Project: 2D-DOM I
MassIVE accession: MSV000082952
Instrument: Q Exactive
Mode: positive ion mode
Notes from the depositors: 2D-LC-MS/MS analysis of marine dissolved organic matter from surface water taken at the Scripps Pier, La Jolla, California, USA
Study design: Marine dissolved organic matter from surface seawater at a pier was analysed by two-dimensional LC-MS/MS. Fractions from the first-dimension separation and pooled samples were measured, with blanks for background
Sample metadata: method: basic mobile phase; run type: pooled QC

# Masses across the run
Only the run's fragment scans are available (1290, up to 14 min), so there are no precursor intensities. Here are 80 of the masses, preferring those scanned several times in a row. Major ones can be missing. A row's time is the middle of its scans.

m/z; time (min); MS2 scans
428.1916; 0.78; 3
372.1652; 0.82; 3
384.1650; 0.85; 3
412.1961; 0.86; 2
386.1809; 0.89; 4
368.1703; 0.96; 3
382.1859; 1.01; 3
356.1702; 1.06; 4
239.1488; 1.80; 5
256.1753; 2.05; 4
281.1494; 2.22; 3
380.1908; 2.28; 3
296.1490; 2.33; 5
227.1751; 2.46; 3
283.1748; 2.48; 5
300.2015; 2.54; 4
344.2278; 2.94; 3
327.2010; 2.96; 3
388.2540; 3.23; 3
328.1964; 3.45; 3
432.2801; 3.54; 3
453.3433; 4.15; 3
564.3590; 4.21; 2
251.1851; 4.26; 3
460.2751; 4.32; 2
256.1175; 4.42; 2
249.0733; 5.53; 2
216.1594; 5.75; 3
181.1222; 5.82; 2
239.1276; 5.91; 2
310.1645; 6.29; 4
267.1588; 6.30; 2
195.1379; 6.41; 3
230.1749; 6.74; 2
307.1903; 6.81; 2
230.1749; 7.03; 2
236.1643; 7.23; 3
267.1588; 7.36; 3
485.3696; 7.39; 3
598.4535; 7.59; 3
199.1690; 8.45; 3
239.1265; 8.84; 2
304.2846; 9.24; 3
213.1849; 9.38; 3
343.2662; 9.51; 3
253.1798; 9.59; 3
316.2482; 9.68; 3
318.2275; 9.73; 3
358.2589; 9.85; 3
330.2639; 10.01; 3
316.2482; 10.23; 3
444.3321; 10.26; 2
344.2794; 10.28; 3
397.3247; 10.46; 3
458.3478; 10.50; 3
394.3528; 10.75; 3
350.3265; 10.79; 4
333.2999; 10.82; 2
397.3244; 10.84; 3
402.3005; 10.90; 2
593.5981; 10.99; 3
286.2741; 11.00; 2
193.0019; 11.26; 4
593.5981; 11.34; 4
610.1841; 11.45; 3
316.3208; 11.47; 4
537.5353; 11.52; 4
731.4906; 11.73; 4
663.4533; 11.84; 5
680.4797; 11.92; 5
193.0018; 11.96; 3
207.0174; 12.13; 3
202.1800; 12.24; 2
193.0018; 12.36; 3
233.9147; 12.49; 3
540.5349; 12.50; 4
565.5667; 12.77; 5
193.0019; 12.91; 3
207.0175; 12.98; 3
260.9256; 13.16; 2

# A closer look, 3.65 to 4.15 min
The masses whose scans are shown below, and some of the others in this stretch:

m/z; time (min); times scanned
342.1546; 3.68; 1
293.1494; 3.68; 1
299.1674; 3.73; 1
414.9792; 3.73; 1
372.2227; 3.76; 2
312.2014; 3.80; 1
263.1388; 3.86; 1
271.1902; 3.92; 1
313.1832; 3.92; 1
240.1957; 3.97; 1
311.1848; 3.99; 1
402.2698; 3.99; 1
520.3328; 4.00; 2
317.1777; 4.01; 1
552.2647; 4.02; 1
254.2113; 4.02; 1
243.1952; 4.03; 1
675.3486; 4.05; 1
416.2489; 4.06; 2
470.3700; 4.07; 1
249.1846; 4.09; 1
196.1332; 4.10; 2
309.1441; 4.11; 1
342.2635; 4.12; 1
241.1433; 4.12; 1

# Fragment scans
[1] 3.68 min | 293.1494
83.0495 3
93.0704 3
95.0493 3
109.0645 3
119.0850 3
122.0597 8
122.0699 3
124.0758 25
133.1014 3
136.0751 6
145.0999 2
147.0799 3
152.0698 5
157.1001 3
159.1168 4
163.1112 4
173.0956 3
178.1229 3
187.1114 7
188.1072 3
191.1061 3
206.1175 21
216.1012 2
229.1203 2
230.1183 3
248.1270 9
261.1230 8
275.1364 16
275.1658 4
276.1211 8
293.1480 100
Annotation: Precursor loses CH4O to 261.1230. Low-mass fragments fit 159.1168 C12H15+, 133.1014 C10H13+, 124.0758 C7H10NO+, 95.0493 C6H7O+, 93.0704 C7H9+, 83.0495 C5H7O+.

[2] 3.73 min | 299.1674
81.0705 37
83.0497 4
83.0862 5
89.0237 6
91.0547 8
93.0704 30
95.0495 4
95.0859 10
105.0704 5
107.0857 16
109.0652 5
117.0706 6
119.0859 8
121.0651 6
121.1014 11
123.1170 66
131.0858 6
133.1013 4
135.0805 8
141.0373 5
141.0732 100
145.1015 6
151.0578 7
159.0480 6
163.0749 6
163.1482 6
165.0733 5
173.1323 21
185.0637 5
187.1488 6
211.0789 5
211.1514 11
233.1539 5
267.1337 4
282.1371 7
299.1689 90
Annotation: Formula candidates: C16H27O3S+ 0.84. If C16H27O3S+: assigned product ions: 233.1539 C15H21O2+, 211.1514 C13H23S+, 211.0789 C11H15O2S+, 187.1488 C14H19+, 185.0637 C9H13O2S+, 173.1323 C13H17+, 165.0733 C10H13S+, 163.1482 C12H19+, 163.0749 C10H11O2+, 159.0480 C7H11O2S+, 151.0578 C9H11S+, 145.1015 C11H13+, 141.0732 C8H13S+, 141.0373 C7H9OS+, 135.0805 C9H11O+, 133.1013 C10H13+, 131.0858 C10H11+, 123.1170 C9H15+, 121.1014 C9H13+, 121.0651 C8H9O+, 119.0859 C9H11+, 117.0706 C9H9+, 109.0652 C7H9O+, 107.0857 C8H11+, 105.0704 C8H9+, 95.0859 C7H11+, 95.0495 C6H7O+, 93.0704 C7H9+, 91.0547 C7H7+, 89.0237 C3H5O3+, 83.0862 C6H11+, 83.0497 C5H7O+, 81.0705 C6H9+.

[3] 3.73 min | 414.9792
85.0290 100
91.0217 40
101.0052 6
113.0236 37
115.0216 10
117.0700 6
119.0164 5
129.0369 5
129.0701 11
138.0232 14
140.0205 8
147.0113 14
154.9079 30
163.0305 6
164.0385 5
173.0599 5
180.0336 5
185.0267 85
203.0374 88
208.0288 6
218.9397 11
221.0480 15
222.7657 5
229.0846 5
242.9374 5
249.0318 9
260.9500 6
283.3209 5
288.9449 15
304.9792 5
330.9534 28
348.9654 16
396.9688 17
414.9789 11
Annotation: Precursor loses H2O to 396.9688. Low-mass fragments fit 129.0701 C10H9+, 117.0700 C9H9+, 113.0236 C5H5O3+, 85.0290 C4H5O2+.

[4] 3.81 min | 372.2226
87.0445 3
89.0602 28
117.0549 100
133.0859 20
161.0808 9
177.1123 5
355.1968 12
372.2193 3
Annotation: Likely COC(=O)COCCOCCOCCOCCOCCOCCO (C15H30O9, [M+NH4]+). Likely class: Carboxylic acids and derivatives.
Structure candidates for C15H30O9 [M+NH4]+, most likely first: COC(=O)COCCOCCOCCOCCOCCOCCO, p=0.73 | O=C(O)CCOCCOCCOCCOCCOCCOCCO, p=0.05 | not listed, p=0.22
Peaks: 89.0602 C4H9O2+ | 117.0549 C5H9O3+ | 133.0859 C6H13O3+ | 161.0808 C7H13O4+ | 177.1123 C8H17O4+ | 355.1968 C15H31O9+ | 372.2193 C15H34NO9+ (precursor)

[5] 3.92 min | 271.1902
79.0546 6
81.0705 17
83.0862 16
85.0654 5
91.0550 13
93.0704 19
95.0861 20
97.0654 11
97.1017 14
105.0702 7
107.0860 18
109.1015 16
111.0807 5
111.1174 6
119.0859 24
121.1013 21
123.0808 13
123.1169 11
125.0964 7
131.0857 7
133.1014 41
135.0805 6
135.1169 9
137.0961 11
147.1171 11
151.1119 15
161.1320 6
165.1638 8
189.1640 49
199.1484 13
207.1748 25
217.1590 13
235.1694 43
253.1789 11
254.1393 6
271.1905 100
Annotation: Ion C15H27O4+, likely [M+H]+ of C15H26O4; structure open. Likely class: Fatty Acyls.
Peaks: 79.0546 C6H7+ | 81.0705 C6H9+ | 83.0862 C6H11+ | 85.0654 C5H9O+ | 91.0550 C7H7+ | 93.0704 C7H9+ | 95.0861 C7H11+ | 97.0654 C6H9O+ | 97.1017 C7H13+ | 105.0702 C8H9+ | 107.0860 C8H11+ | 109.1015 C8H13+ | 111.0807 C7H11O+ | 111.1174 C8H15+ | 119.0859 C9H11+ | 121.1013 C9H13+ | 123.0808 C8H11O+ | 123.1169 C9H15+ | 125.0964 C8H13O+ | 131.0857 C10H11+ | 133.1014 C10H13+ | 135.0805 C9H11O+ | 135.1169 C10H15+ | 137.0961 C9H13O+ | 147.1171 C11H15+ | 151.1119 C10H15O+ | 161.1320 C12H17+ | 165.1638 C12H21+ | 189.1640 C14H21+ | 199.1484 C15H19+ | 207.1748 C14H23O+ | 217.1590 C15H21O+ | 235.1694 C15H23O2+ | 271.1905 C15H27O4+ (precursor)

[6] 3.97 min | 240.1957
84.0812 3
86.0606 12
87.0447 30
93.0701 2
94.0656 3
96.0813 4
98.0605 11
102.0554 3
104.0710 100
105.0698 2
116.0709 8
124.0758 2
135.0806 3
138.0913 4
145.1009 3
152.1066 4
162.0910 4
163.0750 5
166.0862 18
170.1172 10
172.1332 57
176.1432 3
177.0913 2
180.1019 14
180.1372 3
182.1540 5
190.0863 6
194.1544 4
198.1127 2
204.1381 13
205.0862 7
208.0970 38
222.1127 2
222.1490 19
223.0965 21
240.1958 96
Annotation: Ion C14H26NO2+, likely [M+H]+ of C14H25NO2; structure open.
Structure candidates for C14H25NO2 [M+H]+, most likely first: CC(C)=CCN(CC=C(C)C)CCCC(=O)O (in silico), p=0.11 | not listed, p=0.89
Peaks: 86.0606 C4H8NO+ | 87.0447 C4H7O2+ | 96.0813 C6H10N+ | 98.0605 C5H8NO+ | 104.0710 C4H10NO2+ | 116.0709 C5H10NO2+ | 138.0913 C8H12NO+ | 152.1066 C9H14NO+ | 170.1172 C9H16NO2+ | 172.1332 C9H18NO2+ | 182.1540 C11H20NO+ | 240.1958 C14H26NO2+ (precursor)

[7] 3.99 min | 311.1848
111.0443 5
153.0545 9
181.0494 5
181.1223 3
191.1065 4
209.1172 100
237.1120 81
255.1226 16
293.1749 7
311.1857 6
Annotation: Ion C17H27O5+, likely [M+H]+ of C17H26O5; structure open.
Peaks: 111.0443 C6H7O2+ | 153.0545 C8H9O3+ | 181.0494 C9H9O4+ | 191.1065 C12H15O2+ | 209.1172 C12H17O3+ | 237.1120 C13H17O4+ | 255.1226 C13H19O5+ | 293.1749 C17H25O4+ | 311.1857 C17H27O5+ (precursor)

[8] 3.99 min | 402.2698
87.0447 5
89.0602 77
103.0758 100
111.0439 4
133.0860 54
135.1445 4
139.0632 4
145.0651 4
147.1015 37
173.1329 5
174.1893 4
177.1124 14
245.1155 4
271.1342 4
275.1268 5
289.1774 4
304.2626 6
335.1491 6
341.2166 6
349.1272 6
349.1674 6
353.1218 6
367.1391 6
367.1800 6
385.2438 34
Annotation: Likely COCCOCCOCCOCCOCCOCCOCCOCCO (C17H36O9, [M+NH4]+).
Structure candidates for C17H36O9 [M+NH4]+, most likely first: COCCOCCOCCOCCOCCOCCOCCOCCO, p=0.75 | not listed, p=0.25
Peaks: 87.0447 C4H7O2+ | 89.0602 C4H9O2+ | 103.0758 C5H11O2+ | 133.0860 C6H13O3+ | 147.1015 C7H15O3+ | 173.1329 C13H17+ | 177.1124 C8H17O4+ | 385.2438 C17H37O9+

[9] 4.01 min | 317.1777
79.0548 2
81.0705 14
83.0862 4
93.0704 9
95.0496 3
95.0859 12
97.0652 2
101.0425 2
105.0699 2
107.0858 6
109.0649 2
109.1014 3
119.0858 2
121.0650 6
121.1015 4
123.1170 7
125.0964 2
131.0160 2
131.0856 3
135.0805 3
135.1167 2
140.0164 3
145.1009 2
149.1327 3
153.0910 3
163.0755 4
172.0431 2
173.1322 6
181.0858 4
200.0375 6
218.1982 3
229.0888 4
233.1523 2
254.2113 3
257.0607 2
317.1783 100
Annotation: Formula candidates: C16H29O4S+ 0.08. Low-mass fragments fit 149.1327 C11H17+, 135.1167 C10H15+, 131.0856 C10H11+, 125.0964 C8H13O+, 123.1170 C9H15+, 121.1015 C9H13+, 119.0858 C9H11+, 109.1014 C8H13+, 109.0649 C7H9O+, 107.0858 C8H11+, 105.0699 C8H9+, 97.0652 C6H9O+, 95.0859 C7H11+, 95.0496 C6H7O+, 93.0704 C7H9+, 81.0705 C6H9+, 79.0548 C6H7+.

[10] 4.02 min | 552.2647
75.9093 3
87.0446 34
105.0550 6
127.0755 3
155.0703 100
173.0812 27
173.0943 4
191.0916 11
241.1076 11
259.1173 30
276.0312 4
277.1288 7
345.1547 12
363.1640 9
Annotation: Likely CC(O)CC(=O)OC(C)CC(=O)OC(C)CC(=O)OC(C)CC(=O)OC(C)CC(=O)OC(C)CC(=O)O (C24H38O13, [M+NH4]+).
Structure candidates for C24H38O13 [M+NH4]+, most likely first: CC(O)CC(=O)OC(C)CC(=O)OC(C)CC(=O)OC(C)CC(=O)OC(C)CC(=O)OC(C)CC(=O)O, p=0.76 | not listed, p=0.24
Peaks: 87.0446 C4H7O2+ | 105.0550 C4H9O3+ | 155.0703 C8H11O3+ | 173.0812 C8H13O4+ | 191.0916 C8H15O5+ | 241.1076 C12H17O5+ | 259.1173 C12H19O6+ | 277.1288 C12H21O7+ | 345.1547 C16H25O8+

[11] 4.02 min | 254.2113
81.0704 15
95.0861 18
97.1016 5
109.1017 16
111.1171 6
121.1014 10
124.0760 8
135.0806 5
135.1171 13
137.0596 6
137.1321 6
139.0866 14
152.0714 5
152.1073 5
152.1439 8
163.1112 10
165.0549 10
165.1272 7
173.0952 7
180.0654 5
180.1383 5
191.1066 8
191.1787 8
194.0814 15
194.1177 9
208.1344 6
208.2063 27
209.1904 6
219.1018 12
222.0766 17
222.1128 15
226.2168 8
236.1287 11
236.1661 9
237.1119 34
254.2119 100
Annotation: Ion formula probably C15H28NO2+.

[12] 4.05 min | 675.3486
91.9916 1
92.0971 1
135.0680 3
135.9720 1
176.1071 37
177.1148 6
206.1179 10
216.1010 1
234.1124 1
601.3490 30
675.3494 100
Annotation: Formula candidates: C35H51N2O11+ 0.29. Precursor loses C2H2O3 to 601.3490.

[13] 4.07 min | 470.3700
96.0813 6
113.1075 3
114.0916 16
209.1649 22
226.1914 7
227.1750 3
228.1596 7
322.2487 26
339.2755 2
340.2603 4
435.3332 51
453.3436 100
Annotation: Tentatively O=C1CCCCCNC(=O)CCCCCNC(=O)CCCCCNC(=O)CCCCCN1 (C24H44N4O4, [M+NH4]+). Likely class: Lactams.
Structure candidates for C24H44N4O4 [M+NH4]+, most likely first: O=C1CCCCCNC(=O)CCCCCNC(=O)CCCCCNC(=O)CCCCCN1, p=0.63 | not listed, p=0.37
Peaks: 96.0813 C6H10N+ | 114.0916 C6H12NO+ | 209.1649 C12H21N2O+ | 226.1914 C12H24N3O+ | 228.1596 C12H22NO3+ | 322.2487 C18H32N3O2+ | 435.3332 C24H43N4O3+ | 453.3436 C24H45N4O4+

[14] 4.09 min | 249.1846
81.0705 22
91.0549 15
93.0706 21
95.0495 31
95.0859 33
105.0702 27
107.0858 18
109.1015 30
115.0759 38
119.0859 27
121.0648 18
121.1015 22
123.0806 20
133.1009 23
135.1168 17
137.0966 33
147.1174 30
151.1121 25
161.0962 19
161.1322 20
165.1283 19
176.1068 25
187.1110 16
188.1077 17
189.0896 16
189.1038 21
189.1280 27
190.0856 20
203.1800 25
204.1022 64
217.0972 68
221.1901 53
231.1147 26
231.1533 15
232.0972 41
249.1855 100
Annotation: Ion formula probably C16H25O2+.
Structure candidates for C16H26O3 [M+H-H2O]+, most likely first: 5-Hexyl-2-furanhexanoic acid, CCCCCCc1ccc(CCCCCC(=O)O)o1, p=0.04 | 3,4-Dimethyl-5-propyl-2-furanheptanoic acid, CCCc1oc(CCCCCCC(=O)O)c(C)c1C, p=0.03 | 5-Butyl-2-furanoctanoic acid, CCCCc1ccc(CCCCCCCC(=O)O)o1, p=0.03 | not listed, p=0.90
Peaks: 81.0705 C6H9+ | 91.0549 C7H7+ | 93.0706 C7H9+ | 95.0495 C6H7O+ | 95.0859 C7H11+ | 105.0702 C8H9+ | 107.0858 C8H11+ | 109.1015 C8H13+ | 115.0759 C6H11O2+ | 119.0859 C9H11+ | 121.0648 C8H9O+ | 121.1015 C9H13+ | 123.0806 C8H11O+ | 133.1009 C10H13+ | 135.1168 C10H15+ | 137.0966 C9H13O+ | 147.1174 C11H15+ | 151.1121 C10H15O+ | 161.0962 C11H13O+ | 161.1322 C12H17+ | 165.1283 C11H17O+ | 189.1280 C13H17O+ | 203.1800 C15H23+ | 221.1901 C15H25O+ | 249.1855 C16H25O2+ (precursor)

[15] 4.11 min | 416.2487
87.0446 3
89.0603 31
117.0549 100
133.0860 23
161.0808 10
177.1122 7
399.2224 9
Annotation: [M+NH4]+ of C17H34O10; a weak lead is COC(=O)COCCOCCOCCOCCOCCOCCOCCO or something close to it. Likely class: Carboxylic acids and derivatives.
Structure candidates for C17H34O10 [M+NH4]+, most likely first: COC(=O)COCCOCCOCCOCCOCCOCCOCCO, p=0.38 | not listed, p=0.62
Peaks: 89.0603 C4H9O2+ | 117.0549 C5H9O3+ | 133.0860 C6H13O3+ | 161.0808 C7H13O4+ | 177.1122 C8H17O4+ | 399.2224 C17H35O10+

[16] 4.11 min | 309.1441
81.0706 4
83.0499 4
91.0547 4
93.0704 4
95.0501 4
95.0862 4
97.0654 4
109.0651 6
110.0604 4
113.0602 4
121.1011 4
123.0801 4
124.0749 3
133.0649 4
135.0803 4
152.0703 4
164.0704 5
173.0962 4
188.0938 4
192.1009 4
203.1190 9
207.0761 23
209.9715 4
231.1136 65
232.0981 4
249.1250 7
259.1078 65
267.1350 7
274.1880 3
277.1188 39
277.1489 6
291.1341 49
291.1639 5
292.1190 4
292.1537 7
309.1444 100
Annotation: Ion formula probably C15H21N2O5+. The call may need more than this one scan.
Peaks: 81.0706 C6H9+ | 83.0499 C5H7O+ | 91.0547 C7H7+ | 93.0704 C7H9+ | 95.0501 C6H7O+ | 95.0862 C7H11+ | 97.0654 C6H9O+ | 109.0651 C7H9O+ | 110.0604 C6H8NO+ | 113.0602 C6H9O2+ | 121.1011 C9H13+ | 123.0801 C8H11O+ | 133.0649 C9H9O+ | 135.0803 C9H11O+ | 152.0703 C8H10NO2+ | 164.0704 C9H10NO2+ | 173.0962 C12H13O+ | 203.1190 C12H15N2O+ | 207.0761 C10H11N2O3+ | 231.1136 C13H15N2O2+ | 232.0981 C13H14NO3+ | 259.1078 C14H15N2O3+ | 267.1350 C13H19N2O4+ | 277.1188 C14H17N2O4+ | 291.1341 C15H19N2O4+ | 292.1190 C15H18NO5+ | 309.1444 C15H21N2O5+ (precursor)

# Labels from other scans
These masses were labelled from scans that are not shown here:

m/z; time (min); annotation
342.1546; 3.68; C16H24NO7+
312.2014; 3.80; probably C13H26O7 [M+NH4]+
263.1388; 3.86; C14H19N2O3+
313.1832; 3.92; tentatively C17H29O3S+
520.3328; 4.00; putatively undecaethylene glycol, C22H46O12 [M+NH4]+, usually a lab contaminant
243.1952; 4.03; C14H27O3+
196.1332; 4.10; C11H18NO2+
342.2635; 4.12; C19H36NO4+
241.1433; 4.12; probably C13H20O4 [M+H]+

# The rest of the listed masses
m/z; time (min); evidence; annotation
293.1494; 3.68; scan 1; unknown
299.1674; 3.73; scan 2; unknown
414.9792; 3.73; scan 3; unknown
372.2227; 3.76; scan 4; likely COC(=O)COCCOCCOCCOCCOCCOCCO, C15H30O9 [M+NH4]+, usually a lab contaminant
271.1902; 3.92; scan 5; probably C15H26O4 [M+H]+
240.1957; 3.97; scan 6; probably C14H25NO2 [M+H]+
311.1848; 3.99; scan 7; probably C17H26O5 [M+H]+
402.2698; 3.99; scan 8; likely COCCOCCOCCOCCOCCOCCOCCOCCO, C17H36O9 [M+NH4]+, usually a lab contaminant
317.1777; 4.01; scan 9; unknown
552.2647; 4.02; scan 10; likely CC(O)CC(=O)OC(C)CC(=O)OC(C)CC(=O)OC(C)CC(=O)OC(C)CC(=O)OC(C)CC(=O)O, C24H38O13 [M+NH4]+, usually a lab contaminant
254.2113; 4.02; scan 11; tentatively C15H28NO2+
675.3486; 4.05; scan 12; unknown
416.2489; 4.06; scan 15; tentatively COC(=O)COCCOCCOCCOCCOCCOCCOCCO or an isomer, C17H34O10 [M+NH4]+, usually a lab contaminant
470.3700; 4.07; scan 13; tentatively O=C1CCCCCNC(=O)CCCCCNC(=O)CCCCCNC(=O)CCCCCN1, C24H44N4O4 [M+NH4]+, usually a lab contaminant
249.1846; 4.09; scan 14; tentatively C16H25O2+
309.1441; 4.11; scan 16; tentatively C15H21N2O5+